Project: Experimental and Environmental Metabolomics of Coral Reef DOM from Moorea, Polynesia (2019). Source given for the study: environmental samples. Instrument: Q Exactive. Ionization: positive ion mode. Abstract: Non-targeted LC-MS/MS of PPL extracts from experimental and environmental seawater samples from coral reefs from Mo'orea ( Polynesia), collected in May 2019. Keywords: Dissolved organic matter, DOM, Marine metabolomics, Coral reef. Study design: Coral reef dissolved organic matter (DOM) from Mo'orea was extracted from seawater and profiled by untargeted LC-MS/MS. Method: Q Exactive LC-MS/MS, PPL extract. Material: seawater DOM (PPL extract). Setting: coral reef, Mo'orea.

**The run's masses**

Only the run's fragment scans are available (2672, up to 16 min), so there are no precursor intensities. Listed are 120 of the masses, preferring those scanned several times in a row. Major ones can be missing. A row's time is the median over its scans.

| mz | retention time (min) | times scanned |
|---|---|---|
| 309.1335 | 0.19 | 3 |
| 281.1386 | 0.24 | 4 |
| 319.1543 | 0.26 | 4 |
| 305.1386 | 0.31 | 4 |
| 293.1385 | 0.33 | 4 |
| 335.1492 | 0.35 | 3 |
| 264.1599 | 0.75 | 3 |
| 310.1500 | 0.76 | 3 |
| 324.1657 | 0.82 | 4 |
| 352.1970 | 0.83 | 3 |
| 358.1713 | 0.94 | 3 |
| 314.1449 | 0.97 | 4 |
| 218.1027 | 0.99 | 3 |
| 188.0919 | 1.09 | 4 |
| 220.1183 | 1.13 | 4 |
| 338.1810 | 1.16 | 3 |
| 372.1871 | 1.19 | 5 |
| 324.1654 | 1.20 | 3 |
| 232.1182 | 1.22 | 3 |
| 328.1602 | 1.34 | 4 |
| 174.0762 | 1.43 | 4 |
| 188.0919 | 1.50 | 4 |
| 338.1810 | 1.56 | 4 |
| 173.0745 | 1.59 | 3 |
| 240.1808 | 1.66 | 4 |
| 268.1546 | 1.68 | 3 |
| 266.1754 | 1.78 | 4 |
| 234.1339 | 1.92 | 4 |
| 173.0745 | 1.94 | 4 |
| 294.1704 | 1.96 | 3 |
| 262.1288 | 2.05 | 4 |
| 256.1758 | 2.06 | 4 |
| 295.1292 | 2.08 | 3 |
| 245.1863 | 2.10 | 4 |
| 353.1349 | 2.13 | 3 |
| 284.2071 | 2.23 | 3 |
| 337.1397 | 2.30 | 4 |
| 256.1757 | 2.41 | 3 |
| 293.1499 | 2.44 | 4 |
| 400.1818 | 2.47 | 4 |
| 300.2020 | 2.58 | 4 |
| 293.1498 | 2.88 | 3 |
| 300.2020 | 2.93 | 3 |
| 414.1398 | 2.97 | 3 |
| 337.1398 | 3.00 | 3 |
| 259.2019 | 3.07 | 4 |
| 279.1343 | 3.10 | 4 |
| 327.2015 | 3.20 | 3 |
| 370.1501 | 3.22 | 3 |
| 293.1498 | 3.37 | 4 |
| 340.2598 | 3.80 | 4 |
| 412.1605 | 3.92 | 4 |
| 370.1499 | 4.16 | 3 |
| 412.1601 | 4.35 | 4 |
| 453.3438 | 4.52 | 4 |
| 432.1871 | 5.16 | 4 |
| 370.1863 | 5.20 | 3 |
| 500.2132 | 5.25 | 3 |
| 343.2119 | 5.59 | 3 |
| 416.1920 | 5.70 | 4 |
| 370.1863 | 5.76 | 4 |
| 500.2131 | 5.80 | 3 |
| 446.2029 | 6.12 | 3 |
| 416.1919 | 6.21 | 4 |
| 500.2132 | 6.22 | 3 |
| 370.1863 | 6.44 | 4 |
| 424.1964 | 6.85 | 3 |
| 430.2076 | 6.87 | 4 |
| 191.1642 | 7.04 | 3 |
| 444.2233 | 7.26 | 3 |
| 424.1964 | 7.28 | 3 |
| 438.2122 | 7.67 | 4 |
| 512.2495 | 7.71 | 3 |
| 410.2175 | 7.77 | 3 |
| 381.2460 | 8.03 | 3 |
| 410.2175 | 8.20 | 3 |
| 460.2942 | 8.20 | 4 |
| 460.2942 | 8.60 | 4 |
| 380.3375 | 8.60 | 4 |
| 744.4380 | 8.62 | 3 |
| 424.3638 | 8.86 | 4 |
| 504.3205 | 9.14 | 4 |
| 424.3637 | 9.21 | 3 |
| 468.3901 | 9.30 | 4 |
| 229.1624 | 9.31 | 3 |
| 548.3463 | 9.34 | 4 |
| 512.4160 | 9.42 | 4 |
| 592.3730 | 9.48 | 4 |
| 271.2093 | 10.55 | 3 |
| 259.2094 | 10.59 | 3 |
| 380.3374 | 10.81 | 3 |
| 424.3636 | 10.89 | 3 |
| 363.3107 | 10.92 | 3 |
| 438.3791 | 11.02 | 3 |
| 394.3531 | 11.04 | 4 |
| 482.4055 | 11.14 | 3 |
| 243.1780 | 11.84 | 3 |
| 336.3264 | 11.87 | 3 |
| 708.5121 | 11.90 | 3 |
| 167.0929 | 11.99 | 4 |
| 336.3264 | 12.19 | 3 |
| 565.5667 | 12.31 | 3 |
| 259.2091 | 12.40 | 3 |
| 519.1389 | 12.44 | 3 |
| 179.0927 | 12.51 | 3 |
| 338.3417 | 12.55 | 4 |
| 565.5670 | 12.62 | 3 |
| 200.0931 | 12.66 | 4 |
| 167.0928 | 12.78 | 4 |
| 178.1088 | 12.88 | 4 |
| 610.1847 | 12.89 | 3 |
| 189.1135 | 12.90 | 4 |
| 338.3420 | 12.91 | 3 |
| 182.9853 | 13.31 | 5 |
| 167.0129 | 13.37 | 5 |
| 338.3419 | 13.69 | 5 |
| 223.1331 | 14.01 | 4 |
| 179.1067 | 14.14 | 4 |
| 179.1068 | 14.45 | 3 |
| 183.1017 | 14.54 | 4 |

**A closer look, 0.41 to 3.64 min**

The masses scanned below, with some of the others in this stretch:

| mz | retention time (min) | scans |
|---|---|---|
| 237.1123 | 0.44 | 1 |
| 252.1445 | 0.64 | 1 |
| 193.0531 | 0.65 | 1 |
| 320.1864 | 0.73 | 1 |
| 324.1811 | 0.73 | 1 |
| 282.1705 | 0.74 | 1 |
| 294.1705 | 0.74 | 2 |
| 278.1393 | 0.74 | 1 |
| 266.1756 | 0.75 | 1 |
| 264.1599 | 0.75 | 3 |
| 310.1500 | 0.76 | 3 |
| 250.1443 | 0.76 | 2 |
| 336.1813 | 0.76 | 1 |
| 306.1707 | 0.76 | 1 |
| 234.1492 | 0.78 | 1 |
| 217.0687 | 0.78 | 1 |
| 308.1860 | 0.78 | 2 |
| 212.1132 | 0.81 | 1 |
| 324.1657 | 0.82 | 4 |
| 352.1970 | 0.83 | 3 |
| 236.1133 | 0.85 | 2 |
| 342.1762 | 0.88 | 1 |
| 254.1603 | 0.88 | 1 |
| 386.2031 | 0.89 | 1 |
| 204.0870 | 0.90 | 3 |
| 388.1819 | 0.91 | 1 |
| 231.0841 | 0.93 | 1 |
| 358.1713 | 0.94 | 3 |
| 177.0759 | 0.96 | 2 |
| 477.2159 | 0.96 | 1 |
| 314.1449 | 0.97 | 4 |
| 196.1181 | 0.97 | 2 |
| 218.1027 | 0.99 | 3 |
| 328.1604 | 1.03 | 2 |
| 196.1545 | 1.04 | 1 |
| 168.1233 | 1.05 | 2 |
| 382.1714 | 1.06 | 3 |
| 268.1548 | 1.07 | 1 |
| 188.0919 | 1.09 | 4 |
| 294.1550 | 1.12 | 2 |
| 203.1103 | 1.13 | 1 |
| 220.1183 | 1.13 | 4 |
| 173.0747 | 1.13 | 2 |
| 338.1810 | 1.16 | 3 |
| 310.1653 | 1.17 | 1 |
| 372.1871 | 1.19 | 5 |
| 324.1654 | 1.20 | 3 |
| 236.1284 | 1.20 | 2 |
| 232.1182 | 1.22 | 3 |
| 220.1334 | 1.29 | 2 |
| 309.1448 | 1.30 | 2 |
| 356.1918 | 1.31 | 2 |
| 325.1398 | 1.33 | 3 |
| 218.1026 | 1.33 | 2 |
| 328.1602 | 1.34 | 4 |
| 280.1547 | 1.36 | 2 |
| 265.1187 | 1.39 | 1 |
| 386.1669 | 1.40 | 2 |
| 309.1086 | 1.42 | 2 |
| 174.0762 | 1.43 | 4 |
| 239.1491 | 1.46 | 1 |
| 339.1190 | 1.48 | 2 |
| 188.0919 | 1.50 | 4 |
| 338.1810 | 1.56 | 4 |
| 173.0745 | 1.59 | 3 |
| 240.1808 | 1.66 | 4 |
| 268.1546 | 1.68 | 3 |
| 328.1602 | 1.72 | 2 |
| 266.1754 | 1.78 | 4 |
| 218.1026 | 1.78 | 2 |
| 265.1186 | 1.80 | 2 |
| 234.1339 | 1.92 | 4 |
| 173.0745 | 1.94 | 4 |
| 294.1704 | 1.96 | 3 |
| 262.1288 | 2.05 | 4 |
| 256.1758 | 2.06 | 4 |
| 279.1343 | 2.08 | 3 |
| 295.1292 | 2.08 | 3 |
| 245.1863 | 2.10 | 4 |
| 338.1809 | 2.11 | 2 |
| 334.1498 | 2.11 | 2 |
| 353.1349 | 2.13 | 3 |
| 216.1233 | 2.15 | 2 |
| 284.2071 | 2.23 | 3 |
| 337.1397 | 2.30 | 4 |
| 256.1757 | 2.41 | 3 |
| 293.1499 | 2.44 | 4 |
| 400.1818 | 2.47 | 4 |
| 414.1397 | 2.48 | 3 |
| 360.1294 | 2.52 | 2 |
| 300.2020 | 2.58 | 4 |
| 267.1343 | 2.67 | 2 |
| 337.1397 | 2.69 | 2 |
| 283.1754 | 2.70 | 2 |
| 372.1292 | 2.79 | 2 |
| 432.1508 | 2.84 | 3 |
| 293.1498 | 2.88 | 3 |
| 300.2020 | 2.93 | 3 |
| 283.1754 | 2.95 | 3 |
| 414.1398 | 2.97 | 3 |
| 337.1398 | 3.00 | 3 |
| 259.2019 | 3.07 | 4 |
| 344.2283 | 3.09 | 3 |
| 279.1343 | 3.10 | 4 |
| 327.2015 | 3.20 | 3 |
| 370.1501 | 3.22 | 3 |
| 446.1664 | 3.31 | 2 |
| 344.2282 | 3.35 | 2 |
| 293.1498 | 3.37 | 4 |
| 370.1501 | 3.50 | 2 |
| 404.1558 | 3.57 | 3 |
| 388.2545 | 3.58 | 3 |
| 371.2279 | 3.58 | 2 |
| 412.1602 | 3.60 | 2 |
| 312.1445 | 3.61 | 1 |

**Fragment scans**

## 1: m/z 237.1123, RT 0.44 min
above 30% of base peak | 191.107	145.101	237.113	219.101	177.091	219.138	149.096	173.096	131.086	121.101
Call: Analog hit: 3a-hydroxy-3,5a,9-trimethyl-3,4,5,6,7,9b-hexahydrobenzo[g][1]benzofuran-2,8-dione | CC1=C2C3OC(=O)C(C)C3(O)CCC2(C)CCC1=O | [M+H]+ | delta -28.0313 | -C2H4. Formula C13H16O4, [M+H]+. The link is tentative.
Peak assignments: 237.113 C13H17O4+ precursor | 219.101 C13H15O3+ (loss of H2O) | 191.107 C12H15O2+ (loss of CH2O2) | 177.091 C11H13O2+ (loss of C2H4O2) | 173.096 C12H13O+ (loss of CH2O2 + H2O) | 149.096 C10H13O+ (loss of C3H4O3) | 145.101 C11H13+ (loss of C2H4O4) | 131.086 C10H11+ | 121.101 C9H13+

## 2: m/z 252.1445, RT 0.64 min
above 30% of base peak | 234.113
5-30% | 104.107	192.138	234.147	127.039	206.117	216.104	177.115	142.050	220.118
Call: Tentative composition C10H22NO6+. This ion alone may not settle the call.

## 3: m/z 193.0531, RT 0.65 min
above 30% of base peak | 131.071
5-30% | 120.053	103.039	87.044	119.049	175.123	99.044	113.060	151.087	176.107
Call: Fragments with one fitting formula: 131.071 C6H11O3+, 113.060 C6H9O2+, 103.039 C4H7O3+, 99.044 C5H7O2+, 87.044 C4H7O2+. Tentative formulas, best first: C7H13O4S+ 0.28.

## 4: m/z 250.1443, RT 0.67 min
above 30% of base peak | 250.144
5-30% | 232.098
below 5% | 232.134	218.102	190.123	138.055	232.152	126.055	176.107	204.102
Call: The ion is C14H20NO3+. (p = 0.95).
Peak assignments: 250.144 C14H20NO3+ precursor | 232.134 C14H18NO2+ (loss of H2O) | 204.102 C12H14NO2+ (loss of C2H6O) | 190.123 C12H16NO+ (loss of C2H4O2) | 176.107 C11H14NO+ (loss of C3H6O2) | 138.055 C7H8NO2+ | 126.055 C6H8NO2+

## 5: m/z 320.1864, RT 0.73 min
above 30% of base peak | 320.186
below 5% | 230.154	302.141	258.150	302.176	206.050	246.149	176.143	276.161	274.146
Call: Tentative composition C18H26NO4+. (p = 0.85).
Peak assignments: 320.186 C18H26NO4+ precursor | 302.176 C18H24NO3+ (loss of H2O) | 258.150 C16H20NO2+ (loss of C2H6O2) | 246.149 C15H20NO2+ (loss of C3H6O2) | 230.154 C15H20NO+ (loss of C3H6O3) | 176.143 C12H18N+

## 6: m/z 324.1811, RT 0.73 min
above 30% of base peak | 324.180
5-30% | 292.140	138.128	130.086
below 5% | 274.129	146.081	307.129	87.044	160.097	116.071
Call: Tentative composition C17H26NO5+. This scan alone may not settle the call. (p = 0.83).
Peak assignments: 324.180 C17H26NO5+ precursor | 160.097 C7H14NO3+ | 87.044 C4H7O2+

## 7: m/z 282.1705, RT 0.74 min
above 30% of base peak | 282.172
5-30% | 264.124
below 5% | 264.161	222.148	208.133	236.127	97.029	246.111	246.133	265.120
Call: Tentative composition C15H24NO4+.

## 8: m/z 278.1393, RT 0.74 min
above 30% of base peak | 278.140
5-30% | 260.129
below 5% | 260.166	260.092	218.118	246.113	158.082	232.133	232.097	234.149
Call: C15H20NO4+; most likely C15H19NO4 as [M+H]+. No structure assigned. (p = 0.85).
Peak assignments: 278.140 C15H20NO4+ precursor | 260.129 C15H18NO3+ (loss of H2O) | 246.113 C14H16NO3+ (loss of CH4O) | 234.149 C14H20NO2+ (loss of CO2) | 232.133 C14H18NO2+ (loss of CH2O2) | 232.097 C13H14NO3+ (loss of C2H6O) | 218.118 C13H16NO2+ (loss of C2H4O2) | 158.082 C7H12NO3+

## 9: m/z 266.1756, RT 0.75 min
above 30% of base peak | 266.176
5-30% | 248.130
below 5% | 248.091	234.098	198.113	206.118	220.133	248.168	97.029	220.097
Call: The ion is C15H24NO3+. This scan alone may not settle the call.

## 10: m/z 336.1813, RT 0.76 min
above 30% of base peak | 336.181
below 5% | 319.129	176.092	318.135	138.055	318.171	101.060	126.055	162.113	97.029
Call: C18H26NO5+; most likely C18H25NO5 as [M+H]+. No structure assigned. This scan alone may not settle the call. (p = 0.72).
Peak assignments: 336.181 C18H26NO5+ precursor | 318.171 C18H24NO4+ (loss of H2O) | 176.092 C7H14NO4+ | 162.113 C7H16NO3+ | 138.055 C7H8NO2+ | 126.055 C6H8NO2+ | 101.060 C5H9O2+ | 97.029 C5H5O2+

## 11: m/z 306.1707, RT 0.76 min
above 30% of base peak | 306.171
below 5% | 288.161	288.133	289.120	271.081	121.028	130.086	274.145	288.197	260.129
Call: Tentative composition C17H24NO4+. (p = 0.54).
Peak assignments: 306.171 C17H24NO4+ precursor | 260.129 C15H18NO3+ (loss of C2H6O) | 130.086 C6H12NO2+ | 121.028 C7H5O2+

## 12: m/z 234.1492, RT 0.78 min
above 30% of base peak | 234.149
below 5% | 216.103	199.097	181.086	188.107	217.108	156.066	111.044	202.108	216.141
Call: Tentative composition C14H20NO2+.

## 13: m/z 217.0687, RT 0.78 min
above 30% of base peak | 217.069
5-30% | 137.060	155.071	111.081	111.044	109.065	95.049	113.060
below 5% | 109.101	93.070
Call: C7H14NaO6+; most likely C7H14O6 as [M+Na]+. No structure assigned.

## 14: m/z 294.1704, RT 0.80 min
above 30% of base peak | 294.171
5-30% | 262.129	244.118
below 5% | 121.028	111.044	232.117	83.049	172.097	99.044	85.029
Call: Tentative composition C16H24NO4+. (p = 0.67).
Peak assignments: 294.171 C16H24NO4+ precursor | 172.097 C8H14NO3+ | 121.028 C7H5O2+ | 111.044 C6H7O2+ | 99.044 C5H7O2+ | 85.029 C4H5O2+ | 83.049 C5H7O+

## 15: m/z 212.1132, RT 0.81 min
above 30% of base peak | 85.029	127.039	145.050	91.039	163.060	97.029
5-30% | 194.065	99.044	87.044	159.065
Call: Appears at about the same time as scan 13, and together they fit one molecule, C7H14O6, as [M+Na]+ there and [M+NH4]+ here. [M+NH4]+ of C7H14O6; a weak lead is Methyl beta-galactoside, COC1OC(CO)C(O)C(O)C1O or something close to it. (p = 0.50).
Peak assignments: 163.060 C6H11O5+ | 159.065 C7H11O4+ (loss of 2 H2O + NH3) | 145.050 C6H9O4+ | 127.039 C6H7O3+ | 99.044 C5H7O2+ | 97.029 C5H5O2+ | 91.039 C3H7O3+ | 87.044 C4H7O2+ | 85.029 C4H5O2+

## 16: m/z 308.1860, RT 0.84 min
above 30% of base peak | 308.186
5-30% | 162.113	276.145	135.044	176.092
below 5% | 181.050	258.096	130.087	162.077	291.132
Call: The ion is C17H26NO4+. This scan alone may not settle the call. (p = 0.94).
Peak assignments: 308.186 C17H26NO4+ precursor | 181.050 C9H9O4+ | 176.092 C7H14NO4+ | 162.113 C7H16NO3+ | 162.077 C6H12NO4+ | 135.044 C8H7O2+ | 130.087 C6H12NO2+

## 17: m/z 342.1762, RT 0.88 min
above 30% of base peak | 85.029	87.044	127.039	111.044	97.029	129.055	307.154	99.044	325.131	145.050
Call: C13H28NO9+; most likely C13H24O9 as [M+NH4]+. No structure assigned. (p = 0.85).
Peak assignments: 145.050 C6H9O4+ | 129.055 C6H9O3+ | 127.039 C6H7O3+ | 111.044 C6H7O2+ | 99.044 C5H7O2+ | 97.029 C5H5O2+ | 87.044 C4H7O2+ | 85.029 C4H5O2+

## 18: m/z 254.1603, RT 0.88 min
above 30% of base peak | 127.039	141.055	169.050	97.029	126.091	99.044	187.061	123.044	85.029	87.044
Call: The ion is C10H24NO6+. This scan alone may not settle the call. (p = 0.91).
Peak assignments: 141.055 C7H9O3+ | 127.039 C6H7O3+ | 123.044 C7H7O2+ | 99.044 C5H7O2+ | 97.029 C5H5O2+ | 87.044 C4H7O2+ | 85.029 C4H5O2+

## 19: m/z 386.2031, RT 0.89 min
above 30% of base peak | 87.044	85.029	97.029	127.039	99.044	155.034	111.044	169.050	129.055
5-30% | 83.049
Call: Tentative composition C15H32NO10+. This ion alone may not settle the call. (p = 0.52).
Peak assignments: 169.050 C8H9O4+ | 155.034 C7H7O4+ | 129.055 C6H9O3+ | 127.039 C6H7O3+ | 111.044 C6H7O2+ | 99.044 C5H7O2+ | 97.029 C5H5O2+ | 87.044 C4H7O2+ | 85.029 C4H5O2+ | 83.049 C5H7O+

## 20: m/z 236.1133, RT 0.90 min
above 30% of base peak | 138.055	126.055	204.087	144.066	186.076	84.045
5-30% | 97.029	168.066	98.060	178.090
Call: Likely Methyl 2-acetamido-2-deoxy-glucopyranoside, COC1OC(CO)C(O)C(O)C1NC(C)=O or a close isomer (C9H17NO6, [M+H]+). (p = 0.78).
Peak assignments: 204.087 C8H14NO5+ (loss of CH4O) | 186.076 C8H12NO4+ | 168.066 C8H10NO3+ | 144.066 C6H10NO3+ (loss of C3H8O3) | 138.055 C7H8NO2+ | 126.055 C6H8NO2+ | 98.060 C5H8NO+ | 97.029 C5H5O2+ | 84.045 C4H6NO+

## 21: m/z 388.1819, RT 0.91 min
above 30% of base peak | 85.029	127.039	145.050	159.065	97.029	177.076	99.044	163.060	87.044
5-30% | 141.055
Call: C14H30NO11+; most likely C14H26O11 as [M+NH4]+. No structure assigned. (p = 0.93).
Peak assignments: 177.076 C7H13O5+ | 163.060 C6H11O5+ | 159.065 C7H11O4+ | 145.050 C6H9O4+ | 141.055 C7H9O3+ | 127.039 C6H7O3+ | 99.044 C5H7O2+ | 97.029 C5H5O2+ | 87.044 C4H7O2+ | 85.029 C4H5O2+

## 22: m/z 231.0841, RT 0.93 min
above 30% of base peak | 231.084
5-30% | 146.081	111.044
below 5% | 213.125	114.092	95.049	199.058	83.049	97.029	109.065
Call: Tentative composition C8H16NaO6+. (p = 0.84).
Peak assignments: 231.084 C8H16NaO6+ precursor | 199.058 C7H12NaO5+ (loss of CH4O) | 111.044 C6H7O2+ | 109.065 C7H9O+ | 97.029 C5H5O2+ | 95.049 C6H7O+ | 83.049 C5H7O+

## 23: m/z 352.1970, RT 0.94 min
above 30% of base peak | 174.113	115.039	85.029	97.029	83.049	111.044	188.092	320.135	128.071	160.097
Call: Tentative formulas, best first: C15H30NO8+ 0.85. Under C15H30NO8+: assigned product ions: 188.092 C8H14NO4+, 174.113 C8H16NO3+, 160.097 C7H14NO3+, 115.039 C5H7O3+, 111.044 C6H7O2+, 97.029 C5H5O2+, 85.029 C4H5O2+, 83.049 C5H7O+.

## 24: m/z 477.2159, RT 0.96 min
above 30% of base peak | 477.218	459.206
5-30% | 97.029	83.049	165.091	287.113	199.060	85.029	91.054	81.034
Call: Losses from the precursor: H2O to 459.206. Fragments with one fitting formula: 165.091 C10H13O2+, 97.029 C5H5O2+, 91.054 C7H7+, 85.029 C4H5O2+, 83.049 C5H7O+, 81.034 C5H5O+. Commonly read as 91.054 (benzyl or tropylium), though other structures fit. Tentative formulas, best first: C22H39O7P2+ 0.36; C22H37O9S+ 0.20.

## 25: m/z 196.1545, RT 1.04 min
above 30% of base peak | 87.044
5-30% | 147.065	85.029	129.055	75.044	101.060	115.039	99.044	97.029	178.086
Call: C8H22NO4+; most likely C8H18O4 as [M+NH4]+. No structure assigned. (p = 0.85).
Peak assignments: 101.060 C5H9O2+ | 99.044 C5H7O2+ | 87.044 C4H7O2+ | 85.029 C4H5O2+ | 75.044 C3H7O2+

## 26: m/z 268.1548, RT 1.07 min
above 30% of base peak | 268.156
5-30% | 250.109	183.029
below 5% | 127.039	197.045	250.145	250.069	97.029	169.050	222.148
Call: Tentative composition C14H22NO4+.

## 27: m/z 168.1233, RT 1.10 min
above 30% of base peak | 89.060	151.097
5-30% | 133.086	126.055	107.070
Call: [M+NH4]+ of C6H14O4, probably Triethylene glycol, OCCOCCOCCO. (p = 0.81).
Peak assignments: 151.097 C6H15O4+ (loss of NH3) | 133.086 C6H13O3+ (loss of H2O + NH3) | 107.070 C4H11O3+ from *OCCOCCO | 89.060 C4H9O2+ from *CCOCCO
Ranked candidates for C6H14O4 [M+NH4]+: Triethylene glycol, OCCOCCOCCO (0.81) | not listed (0.19)

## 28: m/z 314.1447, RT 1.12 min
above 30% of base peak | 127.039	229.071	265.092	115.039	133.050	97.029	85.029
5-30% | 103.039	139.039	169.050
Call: [M+NH4]+ of C11H20O9; a weak lead is COC(=O)C1(OC)CC(O)C(O)C(C(O)C(O)CO)O1 or something close to it. (p = 0.50). Class: Organooxygen compounds.
Peak assignments: 265.092 C10H17O8+ | 229.071 C10H13O6+ | 169.050 C8H9O4+ | 139.039 C7H7O3+ | 133.050 C5H9O4+ | 127.039 C6H7O3+ | 115.039 C5H7O3+ | 103.039 C4H7O3+ | 97.029 C5H5O2+ | 85.029 C4H5O2+
Ranked candidates for C11H20O9 [M+NH4]+: COC(=O)C1(OC)CC(O)C(O)C(C(O)C(O)CO)O1 (0.20) | not listed (0.80)

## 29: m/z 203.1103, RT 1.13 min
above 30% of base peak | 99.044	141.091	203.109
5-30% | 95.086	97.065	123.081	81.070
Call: Tentative composition C10H19O2S+. (p = 0.82).
Peak assignments: 203.109 C10H19O2S+ precursor | 141.091 C8H13O2+ (loss of C2H6S) | 123.081 C8H11O+ | 99.044 C5H7O2+ | 97.065 C6H9O+ | 95.086 C7H11+ | 81.070 C6H9+

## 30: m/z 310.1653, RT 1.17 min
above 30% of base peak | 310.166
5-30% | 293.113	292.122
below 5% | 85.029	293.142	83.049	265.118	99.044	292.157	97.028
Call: The ion is C16H24NO5+. This ion alone may not settle the call. (p = 0.95).
Peak assignments: 310.166 C16H24NO5+ precursor | 99.044 C5H7O2+ | 97.028 C5H5O2+ | 85.029 C4H5O2+ | 83.049 C5H7O+

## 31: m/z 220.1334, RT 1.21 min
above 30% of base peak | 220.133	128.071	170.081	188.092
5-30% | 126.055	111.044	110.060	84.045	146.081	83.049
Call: C13H18NO2+; most likely C13H17NO2 as [M+H]+. No structure assigned. (p = 0.80).
Peak assignments: 220.133 C13H18NO2+ precursor | 128.071 C6H10NO2+ (loss of C7H8) | 126.055 C6H8NO2+ (loss of C7H10) | 111.044 C6H7O2+ | 110.060 C6H8NO+ | 84.045 C4H6NO+ | 83.049 C5H7O+

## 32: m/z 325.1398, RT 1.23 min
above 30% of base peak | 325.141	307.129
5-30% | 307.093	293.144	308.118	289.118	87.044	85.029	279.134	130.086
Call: Tentative composition C15H21N2O6+. (p = 0.67).
Peak assignments: 325.141 C15H21N2O6+ precursor | 307.129 C15H19N2O5+ (loss of H2O) | 289.118 C15H17N2O4+ (loss of 2 H2O) | 279.134 C14H19N2O4+ (loss of CH2O2) | 130.086 C6H12NO2+ | 87.044 C4H7O2+ | 85.029 C4H5O2+

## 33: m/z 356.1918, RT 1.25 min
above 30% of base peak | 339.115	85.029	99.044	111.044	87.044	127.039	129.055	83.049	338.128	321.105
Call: C14H30NO9+; most likely C14H26O9 as [M+NH4]+. No structure assigned. (p = 0.91).
Peak assignments: 129.055 C6H9O3+ | 127.039 C6H7O3+ | 111.044 C6H7O2+ | 99.044 C5H7O2+ | 87.044 C4H7O2+ | 85.029 C4H5O2+ | 83.049 C5H7O+

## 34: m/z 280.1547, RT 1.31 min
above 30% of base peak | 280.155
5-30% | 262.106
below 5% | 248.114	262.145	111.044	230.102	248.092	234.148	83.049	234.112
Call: Tentative composition C15H22NO4+. (p = 0.77).
Peak assignments: 280.155 C15H22NO4+ precursor | 262.145 C15H20NO3+ (loss of H2O) | 234.112 C13H16NO3+ (loss of C2H6O) | 111.044 C6H7O2+ | 83.049 C5H7O+

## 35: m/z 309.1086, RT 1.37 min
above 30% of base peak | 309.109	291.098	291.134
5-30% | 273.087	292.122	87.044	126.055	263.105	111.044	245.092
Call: C14H17N2O6+; most likely C14H16N2O6 as [M+H]+. No structure assigned. (p = 0.81).
Peak assignments: 309.109 C14H17N2O6+ precursor | 291.098 C14H15N2O5+ (loss of H2O) | 273.087 C14H13N2O4+ (loss of 2 H2O) | 245.092 C13H13N2O3+ (loss of CH2O2 + H2O) | 126.055 C6H8NO2+ | 111.044 C6H7O2+ | 87.044 C4H7O2+

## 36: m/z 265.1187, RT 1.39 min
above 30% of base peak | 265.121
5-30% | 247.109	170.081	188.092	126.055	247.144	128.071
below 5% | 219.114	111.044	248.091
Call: Losses from the precursor: CH2O2 to 219.114. Fragments with one fitting formula: 170.081 C8H12NO3+, 128.071 C6H10NO2+, 126.055 C6H8NO2+, 111.044 C6H7O2+.

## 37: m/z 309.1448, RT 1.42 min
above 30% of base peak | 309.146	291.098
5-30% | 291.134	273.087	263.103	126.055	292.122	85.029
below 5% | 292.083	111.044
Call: The ion is C15H21N2O5+. This scan alone may not settle the call.

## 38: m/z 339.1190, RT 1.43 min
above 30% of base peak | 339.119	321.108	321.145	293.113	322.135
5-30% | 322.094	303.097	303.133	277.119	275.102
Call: C15H19N2O7+; most likely C15H18N2O7 as [M+H]+. No structure assigned. (p = 0.82).
Peak assignments: 339.119 C15H19N2O7+ precursor | 321.108 C15H17N2O6+ (loss of H2O) | 303.097 C15H15N2O5+ (loss of 2 H2O) | 293.113 C14H17N2O5+ (loss of CH2O2) | 277.119 C14H17N2O4+ (loss of CH2O3) | 275.102 C14H15N2O4+ (loss of CH2O2 + H2O)

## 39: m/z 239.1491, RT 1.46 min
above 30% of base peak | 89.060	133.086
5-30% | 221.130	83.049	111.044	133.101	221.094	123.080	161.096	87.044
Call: Fragments with one fitting formula: 133.086 C6H13O3+, 89.060 C4H9O2+. Commonly read as 133.086 (polyethylene glycol unit), 89.060 (polyethylene glycol unit), though other structures fit. Tentative formulas, best first: C10H23O6+ 0.46. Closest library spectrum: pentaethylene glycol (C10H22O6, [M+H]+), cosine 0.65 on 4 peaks; too weak to name it.

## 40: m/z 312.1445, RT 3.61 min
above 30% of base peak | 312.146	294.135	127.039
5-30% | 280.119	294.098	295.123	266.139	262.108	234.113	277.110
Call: C15H22NO6+; most likely C15H21NO6 as [M+H]+. No structure assigned. (p = 0.77).
Peak assignments: 312.146 C15H22NO6+ precursor | 294.135 C15H20NO5+ (loss of H2O) | 280.119 C14H18NO5+ (loss of CH4O) | 266.139 C14H20NO4+ (loss of CH2O2) | 262.108 C14H16NO4+ | 234.113 C13H16NO3+ (loss of C2H6O3) | 127.039 C6H7O3+
Ranked candidates for C15H21NO6 [M+H]+: Domoic acid, CC(=CC=CC(C)C(=O)O)C1CNC(C(=O)O)C1CC(=O)O (0.20) | not listed (0.80)

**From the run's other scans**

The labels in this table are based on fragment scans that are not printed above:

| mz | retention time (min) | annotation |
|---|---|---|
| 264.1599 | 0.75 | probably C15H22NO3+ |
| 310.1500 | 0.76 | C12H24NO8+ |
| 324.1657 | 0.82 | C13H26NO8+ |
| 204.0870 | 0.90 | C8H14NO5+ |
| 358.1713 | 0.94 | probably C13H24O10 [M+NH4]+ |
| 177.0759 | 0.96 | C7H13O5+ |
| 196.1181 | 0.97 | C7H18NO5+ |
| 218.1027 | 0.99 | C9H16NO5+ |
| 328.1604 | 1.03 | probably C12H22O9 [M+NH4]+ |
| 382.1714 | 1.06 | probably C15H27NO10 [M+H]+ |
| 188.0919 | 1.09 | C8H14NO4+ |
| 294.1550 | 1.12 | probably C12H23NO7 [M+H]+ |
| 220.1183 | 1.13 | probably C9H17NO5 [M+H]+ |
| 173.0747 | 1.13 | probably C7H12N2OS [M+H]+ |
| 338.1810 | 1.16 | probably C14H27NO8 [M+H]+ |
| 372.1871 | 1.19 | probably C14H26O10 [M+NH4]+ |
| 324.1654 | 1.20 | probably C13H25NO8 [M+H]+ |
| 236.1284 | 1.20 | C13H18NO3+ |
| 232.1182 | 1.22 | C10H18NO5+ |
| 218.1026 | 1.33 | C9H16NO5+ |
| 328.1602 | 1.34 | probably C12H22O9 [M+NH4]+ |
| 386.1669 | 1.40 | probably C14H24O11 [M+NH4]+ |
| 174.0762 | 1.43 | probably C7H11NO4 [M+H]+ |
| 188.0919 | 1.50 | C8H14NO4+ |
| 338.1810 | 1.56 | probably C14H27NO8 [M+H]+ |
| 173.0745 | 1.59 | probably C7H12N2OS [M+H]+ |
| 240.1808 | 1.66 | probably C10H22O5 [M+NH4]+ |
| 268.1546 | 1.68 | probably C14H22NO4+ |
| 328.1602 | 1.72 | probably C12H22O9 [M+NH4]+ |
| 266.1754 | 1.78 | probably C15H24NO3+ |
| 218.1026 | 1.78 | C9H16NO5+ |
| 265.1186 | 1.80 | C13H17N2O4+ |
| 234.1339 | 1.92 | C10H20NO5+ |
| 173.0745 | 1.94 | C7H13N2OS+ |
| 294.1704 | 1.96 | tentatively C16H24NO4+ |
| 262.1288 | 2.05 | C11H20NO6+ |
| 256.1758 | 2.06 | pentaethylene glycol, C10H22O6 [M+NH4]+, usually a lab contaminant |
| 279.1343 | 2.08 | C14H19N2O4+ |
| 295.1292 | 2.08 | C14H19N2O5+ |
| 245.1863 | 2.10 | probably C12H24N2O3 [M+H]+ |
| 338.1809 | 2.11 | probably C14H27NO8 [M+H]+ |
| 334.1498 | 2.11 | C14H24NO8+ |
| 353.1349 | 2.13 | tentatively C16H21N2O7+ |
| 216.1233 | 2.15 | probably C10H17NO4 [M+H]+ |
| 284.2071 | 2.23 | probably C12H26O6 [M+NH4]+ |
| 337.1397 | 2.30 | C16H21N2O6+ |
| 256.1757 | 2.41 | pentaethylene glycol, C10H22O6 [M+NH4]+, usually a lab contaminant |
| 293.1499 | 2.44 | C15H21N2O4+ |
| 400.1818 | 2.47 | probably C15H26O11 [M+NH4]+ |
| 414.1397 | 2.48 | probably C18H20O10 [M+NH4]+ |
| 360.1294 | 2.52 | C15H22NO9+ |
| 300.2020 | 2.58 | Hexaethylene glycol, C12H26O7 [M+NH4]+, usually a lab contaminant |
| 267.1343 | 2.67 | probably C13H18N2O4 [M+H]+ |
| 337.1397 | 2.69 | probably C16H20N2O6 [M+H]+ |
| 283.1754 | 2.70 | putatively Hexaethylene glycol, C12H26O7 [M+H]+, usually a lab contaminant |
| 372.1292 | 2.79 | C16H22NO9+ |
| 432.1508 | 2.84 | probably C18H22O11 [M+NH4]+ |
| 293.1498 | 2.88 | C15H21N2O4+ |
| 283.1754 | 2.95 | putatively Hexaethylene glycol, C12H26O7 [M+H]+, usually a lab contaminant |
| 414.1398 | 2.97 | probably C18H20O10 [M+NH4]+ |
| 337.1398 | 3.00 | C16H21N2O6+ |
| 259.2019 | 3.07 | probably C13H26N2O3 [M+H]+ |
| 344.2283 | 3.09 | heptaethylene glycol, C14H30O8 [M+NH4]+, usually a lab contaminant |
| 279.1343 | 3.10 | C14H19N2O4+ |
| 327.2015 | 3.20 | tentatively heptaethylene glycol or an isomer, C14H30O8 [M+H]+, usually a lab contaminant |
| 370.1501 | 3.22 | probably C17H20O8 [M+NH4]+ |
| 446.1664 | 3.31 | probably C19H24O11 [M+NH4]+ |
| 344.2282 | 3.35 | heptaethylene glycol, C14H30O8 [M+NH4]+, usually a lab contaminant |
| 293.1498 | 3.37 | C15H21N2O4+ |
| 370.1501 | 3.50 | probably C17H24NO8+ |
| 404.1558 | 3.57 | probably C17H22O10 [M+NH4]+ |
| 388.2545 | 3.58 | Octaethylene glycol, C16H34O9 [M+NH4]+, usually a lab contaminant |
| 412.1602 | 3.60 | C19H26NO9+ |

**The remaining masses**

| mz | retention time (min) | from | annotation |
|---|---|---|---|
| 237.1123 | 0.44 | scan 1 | probably C13H16O4 [M+H]+ |
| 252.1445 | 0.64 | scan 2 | tentatively C10H22NO6+ |
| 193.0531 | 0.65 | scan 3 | unknown |
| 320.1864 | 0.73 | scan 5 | tentatively C18H26NO4+ |
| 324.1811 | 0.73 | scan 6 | tentatively C17H26NO5+ |
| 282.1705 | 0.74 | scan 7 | tentatively C15H24NO4+ |
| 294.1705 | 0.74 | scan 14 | tentatively C16H24NO4+ |
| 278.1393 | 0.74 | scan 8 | probably C15H19NO4 [M+H]+ |
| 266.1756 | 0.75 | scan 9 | probably C15H24NO3+ |
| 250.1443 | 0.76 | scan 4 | C14H20NO3+ |
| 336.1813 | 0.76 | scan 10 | probably C18H25NO5 [M+H]+ |
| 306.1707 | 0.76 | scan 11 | tentatively C17H24NO4+ |
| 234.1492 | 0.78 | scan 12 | tentatively C14H20NO2+ |
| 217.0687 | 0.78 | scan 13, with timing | probably [M+Na]+ of the molecule that gives 212.1132 (tentatively Methyl beta-galactoside or an isomer) |
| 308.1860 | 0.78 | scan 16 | probably C17H26NO4+ |
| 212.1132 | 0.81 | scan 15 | tentatively Methyl beta-galactoside or an isomer, C7H14O6 [M+NH4]+ |
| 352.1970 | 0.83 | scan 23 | unknown |
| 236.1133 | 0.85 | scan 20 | likely Methyl 2-acetamido-2-deoxy-glucopyranoside or an isomer, C9H17NO6 [M+H]+ |
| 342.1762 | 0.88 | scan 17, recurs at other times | probably C13H24O9 [M+NH4]+ (perhaps background, or a peak's tail) |
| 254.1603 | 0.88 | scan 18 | probably C10H24NO6+ |
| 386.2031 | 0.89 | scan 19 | tentatively C15H32NO10+ |
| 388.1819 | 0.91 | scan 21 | probably C14H26O11 [M+NH4]+ |
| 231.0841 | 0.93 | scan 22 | tentatively C8H16NaO6+ |
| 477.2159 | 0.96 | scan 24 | unknown |
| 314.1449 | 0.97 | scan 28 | tentatively COC(=O)C1(OC)CC(O)C(O)C(C(O)C(O)CO)O1 or an isomer, C11H20O9 [M+NH4]+ |
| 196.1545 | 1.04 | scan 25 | probably C8H18O4 [M+NH4]+ |
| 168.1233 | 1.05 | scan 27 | likely Triethylene glycol, C6H14O4 [M+NH4]+, usually a lab contaminant |
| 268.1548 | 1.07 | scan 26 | tentatively C14H22NO4+ |
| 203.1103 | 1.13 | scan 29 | tentatively C10H19O2S+ |
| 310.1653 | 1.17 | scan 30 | probably C16H24NO5+ |
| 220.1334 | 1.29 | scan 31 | probably C13H17NO2 [M+H]+ |
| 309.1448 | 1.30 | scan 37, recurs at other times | probably C15H21N2O5+ (perhaps background, or a peak's tail) |
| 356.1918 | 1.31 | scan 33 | probably C14H26O9 [M+NH4]+ |
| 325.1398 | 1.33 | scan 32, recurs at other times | tentatively C15H21N2O6+ (perhaps background, or a peak's tail) |
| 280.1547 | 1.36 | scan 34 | tentatively C15H22NO4+ |
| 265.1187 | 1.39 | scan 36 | unknown |
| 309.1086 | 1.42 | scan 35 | probably C14H16N2O6 [M+H]+ |
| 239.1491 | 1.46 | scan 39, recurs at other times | unknown (perhaps background, or a peak's tail) |
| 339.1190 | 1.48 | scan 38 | probably C15H18N2O7 [M+H]+ |
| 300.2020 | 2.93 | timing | probably [M+NH4]+ of the molecule that gives 283.1754 (putatively Hexaethylene glycol), usually a lab contaminant |
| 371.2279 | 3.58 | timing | probably [M+H]+ of the molecule that gives 388.2545 (Octaethylene glycol), usually a lab contaminant |
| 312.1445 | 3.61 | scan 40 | probably C15H21NO6 [M+H]+ |

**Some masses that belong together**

- At 0.81 min, 2 masses probably come from one molecule, tentatively Methyl beta-galactoside or an isomer (C7H14O6): 212.1132 [M+NH4]+ and 217.0687 [M+Na]+.
- At 2.95 min, 2 masses probably come from one molecule, putatively Hexaethylene glycol (C12H26O7), usually a lab contaminant: 283.1754 [M+H]+ and 300.2020 [M+NH4]+.
- At 3.58 min, 2 masses probably come from one molecule, Octaethylene glycol (C16H34O9), usually a lab contaminant: 388.2545 [M+NH4]+ and 371.2279 [M+H]+.